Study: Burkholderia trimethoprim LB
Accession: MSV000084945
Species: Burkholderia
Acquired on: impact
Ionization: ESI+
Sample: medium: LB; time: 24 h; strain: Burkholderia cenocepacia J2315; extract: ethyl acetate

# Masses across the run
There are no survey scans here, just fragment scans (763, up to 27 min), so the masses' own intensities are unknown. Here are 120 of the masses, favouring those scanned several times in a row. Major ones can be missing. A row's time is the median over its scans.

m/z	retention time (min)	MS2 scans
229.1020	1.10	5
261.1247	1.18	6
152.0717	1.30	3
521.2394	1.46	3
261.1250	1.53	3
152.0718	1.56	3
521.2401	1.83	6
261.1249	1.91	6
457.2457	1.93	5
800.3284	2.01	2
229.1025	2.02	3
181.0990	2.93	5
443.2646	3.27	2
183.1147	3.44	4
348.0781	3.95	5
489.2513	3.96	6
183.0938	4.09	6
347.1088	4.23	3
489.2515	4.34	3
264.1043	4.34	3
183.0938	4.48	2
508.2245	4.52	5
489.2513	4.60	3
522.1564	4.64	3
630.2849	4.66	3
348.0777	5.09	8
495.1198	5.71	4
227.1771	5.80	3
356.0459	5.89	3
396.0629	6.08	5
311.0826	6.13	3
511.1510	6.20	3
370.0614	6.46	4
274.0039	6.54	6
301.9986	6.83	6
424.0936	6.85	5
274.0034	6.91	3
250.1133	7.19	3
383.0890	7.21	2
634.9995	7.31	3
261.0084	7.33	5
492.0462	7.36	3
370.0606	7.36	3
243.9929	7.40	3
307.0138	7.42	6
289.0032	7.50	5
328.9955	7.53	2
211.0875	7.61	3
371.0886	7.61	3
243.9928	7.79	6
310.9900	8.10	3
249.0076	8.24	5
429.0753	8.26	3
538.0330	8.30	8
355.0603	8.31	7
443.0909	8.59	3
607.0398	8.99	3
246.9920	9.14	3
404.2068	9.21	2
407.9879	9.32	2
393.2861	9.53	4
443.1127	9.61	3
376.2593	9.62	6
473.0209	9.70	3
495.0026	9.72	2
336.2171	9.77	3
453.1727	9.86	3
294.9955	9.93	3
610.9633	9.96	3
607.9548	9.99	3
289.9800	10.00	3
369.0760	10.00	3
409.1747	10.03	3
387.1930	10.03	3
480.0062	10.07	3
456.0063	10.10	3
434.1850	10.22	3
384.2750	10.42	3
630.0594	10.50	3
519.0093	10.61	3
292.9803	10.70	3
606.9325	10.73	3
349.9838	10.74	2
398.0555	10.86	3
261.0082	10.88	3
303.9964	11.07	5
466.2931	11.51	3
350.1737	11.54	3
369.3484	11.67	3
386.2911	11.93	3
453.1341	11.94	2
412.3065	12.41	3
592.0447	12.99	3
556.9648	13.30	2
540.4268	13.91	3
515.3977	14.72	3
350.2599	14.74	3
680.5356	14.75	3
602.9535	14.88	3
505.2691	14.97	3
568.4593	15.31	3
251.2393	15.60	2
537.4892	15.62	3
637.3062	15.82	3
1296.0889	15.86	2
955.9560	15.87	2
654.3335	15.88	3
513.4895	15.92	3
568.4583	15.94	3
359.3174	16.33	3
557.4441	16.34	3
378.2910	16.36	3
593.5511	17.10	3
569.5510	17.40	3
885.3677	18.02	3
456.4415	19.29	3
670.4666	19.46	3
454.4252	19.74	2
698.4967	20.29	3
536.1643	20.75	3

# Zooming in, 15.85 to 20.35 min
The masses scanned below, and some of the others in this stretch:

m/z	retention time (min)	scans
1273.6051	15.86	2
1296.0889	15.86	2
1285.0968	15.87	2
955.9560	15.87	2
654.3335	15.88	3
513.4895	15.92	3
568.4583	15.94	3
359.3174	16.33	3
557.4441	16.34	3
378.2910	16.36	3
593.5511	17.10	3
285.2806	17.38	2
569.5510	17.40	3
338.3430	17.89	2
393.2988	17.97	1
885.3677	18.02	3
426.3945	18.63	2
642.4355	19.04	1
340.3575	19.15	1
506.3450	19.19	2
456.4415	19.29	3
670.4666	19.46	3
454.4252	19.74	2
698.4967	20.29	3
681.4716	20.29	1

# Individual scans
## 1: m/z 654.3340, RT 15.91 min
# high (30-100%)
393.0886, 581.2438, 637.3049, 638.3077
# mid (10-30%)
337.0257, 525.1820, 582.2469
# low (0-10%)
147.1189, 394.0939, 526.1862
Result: Tentative composition C33H54NO8P2+. A better scan would help confirm this. Estimated probability 0.80.
Peaks:
  147.1189 C11H15+
  393.0886 C15H23O8P2+
  525.1820 C25H35O8P2+
  581.2438 C29H43O8P2+ (loss of C4H11N)
  637.3049 C33H51O8P2+ (loss of NH3)

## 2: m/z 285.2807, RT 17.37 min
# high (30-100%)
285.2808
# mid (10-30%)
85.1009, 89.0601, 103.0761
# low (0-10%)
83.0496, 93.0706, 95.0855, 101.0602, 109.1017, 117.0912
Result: Tentatively stearic acid, CCCCCCCCCCCCCCCCCC(=O)O or a related isomer (C18H36O2, [M+H]+). Estimated probability 0.61.
Peaks:
  83.0496 C5H7O+
  85.1009 C6H13+
  93.0706 C7H9+
  95.0855 C7H11+
  101.0602 C5H9O2+
  103.0761 C5H11O2+
  109.1017 C8H13+
  117.0912 C6H13O2+
  285.2808 precursor

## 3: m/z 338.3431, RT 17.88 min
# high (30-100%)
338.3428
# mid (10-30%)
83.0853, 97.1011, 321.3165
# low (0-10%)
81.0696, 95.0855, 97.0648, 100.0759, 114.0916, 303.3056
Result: Ion C22H44NO+, likely [M+H]+ of C22H43NO; structure open. Estimated probability 0.96.
Peaks:
  81.0696 C6H9+
  83.0853 C6H11+
  95.0855 C7H11+
  97.0648 C6H9O+
  97.1011 C7H13+
  100.0759 C5H10NO+
  114.0916 C6H12NO+
  303.3056 C22H39+ (loss of H2O + NH3)
  321.3165 C22H41O+ (loss of NH3)
  338.3428 precursor

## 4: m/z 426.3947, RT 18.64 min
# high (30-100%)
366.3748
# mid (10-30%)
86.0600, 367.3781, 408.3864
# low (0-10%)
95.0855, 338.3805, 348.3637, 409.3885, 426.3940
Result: Ion C26H52NO3+, likely [M+H]+ of C26H51NO3; structure open. Estimated probability 0.86.
Possible structures for C26H51NO3 [M+H]+ (probability):
  CCCCCCCCCCCCCCCCCCCCCC(=O)C(CO)NC(C)=O (in silico) 0.12
  none of these 0.88
Peaks:
  86.0600 C4H8NO+
  338.3805 C23H48N+ (loss of C3H4O3)
  348.3637 C24H46N+ (loss of C2H6O3)
  366.3748 C24H48NO+ (loss of C2H4O2)
  408.3864 C26H50NO2+ (loss of H2O)
  426.3940 precursor

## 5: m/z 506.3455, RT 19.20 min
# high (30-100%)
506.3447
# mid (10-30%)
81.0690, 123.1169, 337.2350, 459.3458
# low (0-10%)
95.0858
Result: Tentative composition C27H49NNaO6+. Estimated probability 0.66.
Peaks:
  95.0858 C7H11+
  337.2350 C18H34NaO4+
  506.3447 precursor

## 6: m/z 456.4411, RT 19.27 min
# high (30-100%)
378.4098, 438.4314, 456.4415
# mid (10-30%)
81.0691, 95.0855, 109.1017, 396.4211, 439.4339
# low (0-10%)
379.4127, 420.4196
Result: Probably Cer 28:0;O2, C28H57NO3, as [M+H]+. Estimated probability 0.85.
Peaks:
  81.0691 C6H9+
  95.0855 C7H11+
  109.1017 C8H13+
  378.4098 C26H52N+ (loss of C2H6O3)
  396.4211 C26H54NO+ (loss of C2H4O2)
  420.4196 C28H54NO+ (loss of 2 H2O)
  438.4314 C28H56NO2+ (loss of H2O)
  456.4415 precursor

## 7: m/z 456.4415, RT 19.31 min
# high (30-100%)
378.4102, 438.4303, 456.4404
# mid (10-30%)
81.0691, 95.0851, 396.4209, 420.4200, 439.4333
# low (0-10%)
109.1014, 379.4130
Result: Probably Cer 28:0;O2, C28H57NO3, as [M+H]+. Estimated probability 0.85.
Peaks:
  81.0691 C6H9+
  95.0851 C7H11+
  109.1014 C8H13+
  378.4102 C26H52N+ (loss of C2H6O3)
  396.4209 C26H54NO+ (loss of C2H4O2)
  420.4200 C28H54NO+ (loss of 2 H2O)
  438.4303 C28H56NO2+ (loss of H2O)
  456.4404 precursor

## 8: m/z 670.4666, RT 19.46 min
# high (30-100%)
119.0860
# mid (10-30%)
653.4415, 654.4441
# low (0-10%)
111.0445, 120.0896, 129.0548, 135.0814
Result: Tentative composition C40H64NO7+. Estimated probability 0.77.
Peaks:
  119.0860 C9H11+
  135.0814 C9H11O+
  653.4415 C40H61O7+ (loss of NH3)

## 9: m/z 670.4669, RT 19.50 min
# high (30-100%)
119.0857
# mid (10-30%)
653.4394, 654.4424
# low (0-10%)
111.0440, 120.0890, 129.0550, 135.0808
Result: Tentative composition C40H64NO7+. Estimated probability 0.77.
Peaks:
  119.0857 C9H11+
  653.4394 C40H61O7+ (loss of NH3)
  654.4424 C39H60NO7+ (loss of CH4)

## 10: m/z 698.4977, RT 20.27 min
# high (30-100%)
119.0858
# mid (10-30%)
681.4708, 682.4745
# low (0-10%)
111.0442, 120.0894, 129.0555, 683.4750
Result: Ion C42H68NO7+, likely [M+NH4]+ of C42H64O7; structure open. Estimated probability 0.72.
Possible structures for C42H64O7 [M+NH4]+ (probability):
  CCCCCCCCCCCCCCCCCC(=O)OCC(O)C1OC(c2ccc(C)c(C)c2)OC2COC(c3ccc(C)c(C)c3)OC21 0.33
  none of these 0.67
Peaks:
  119.0858 C9H11+
  129.0555 C6H9O3+
  681.4708 C42H65O7+ (loss of NH3)

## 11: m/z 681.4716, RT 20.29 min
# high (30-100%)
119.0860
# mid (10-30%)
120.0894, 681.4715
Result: Elutes with scan 10, and the two masses fit one molecule, C42H64O7, as [M+NH4]+ there and [M+H]+ here. The ion is then C42H65O7+.
Peaks:
  119.0860 C9H11+
  681.4715 precursor

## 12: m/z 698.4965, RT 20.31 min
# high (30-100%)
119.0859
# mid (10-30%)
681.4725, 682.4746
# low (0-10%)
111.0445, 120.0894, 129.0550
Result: Ion C42H68NO7+, likely [M+NH4]+ of C42H64O7; structure open. Estimated probability 0.72.
Possible structures for C42H64O7 [M+NH4]+ (probability):
  CCCCCCCCCCCCCCCCCC(=O)OCC(O)C1OC(c2ccc(C)c(C)c2)OC2COC(c3ccc(C)c(C)c3)OC21 0.33
  none of these 0.67
Peaks:
  119.0859 C9H11+
  129.0550 C6H9O3+
  681.4725 C42H65O7+ (loss of NH3)

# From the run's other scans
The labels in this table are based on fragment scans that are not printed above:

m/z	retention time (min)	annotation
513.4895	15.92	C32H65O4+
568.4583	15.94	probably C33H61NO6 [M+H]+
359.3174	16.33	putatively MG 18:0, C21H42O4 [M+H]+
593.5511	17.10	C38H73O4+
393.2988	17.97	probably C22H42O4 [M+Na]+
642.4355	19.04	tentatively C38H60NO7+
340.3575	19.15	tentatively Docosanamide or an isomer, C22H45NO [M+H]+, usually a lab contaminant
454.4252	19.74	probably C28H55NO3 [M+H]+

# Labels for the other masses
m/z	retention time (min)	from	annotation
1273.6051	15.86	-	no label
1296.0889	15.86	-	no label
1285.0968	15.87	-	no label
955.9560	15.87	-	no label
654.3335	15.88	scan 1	tentatively C33H54NO8P2+
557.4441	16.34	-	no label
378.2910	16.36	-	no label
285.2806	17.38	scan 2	tentatively stearic acid or an isomer, C18H36O2 [M+H]+
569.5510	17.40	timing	probably [2M+H]+ of the molecule that gives 285.2806 (tentatively stearic acid or an isomer)
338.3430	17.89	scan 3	probably C22H43NO [M+H]+
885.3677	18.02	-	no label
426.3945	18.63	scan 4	probably C26H51NO3 [M+H]+
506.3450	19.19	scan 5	tentatively C27H49NNaO6+
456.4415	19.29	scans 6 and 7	likely Cer 28:0;O2, C28H57NO3 [M+H]+
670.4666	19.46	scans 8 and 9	tentatively C40H64NO7+
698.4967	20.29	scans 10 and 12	probably C42H64O7 [M+NH4]+
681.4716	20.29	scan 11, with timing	probably [M+H]+ of the molecule that gives 698.4967 (C42H64O7)

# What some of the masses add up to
- At 17.38 min, 2 masses probably come from one molecule, tentatively stearic acid or an isomer (C18H36O2): 285.2806 [M+H]+ and 569.5510 [2M+H]+.
- At 20.29 min, 2 masses probably come from one molecule, C42H64O7: 698.4967 [M+NH4]+ and 681.4716 [M+H]+.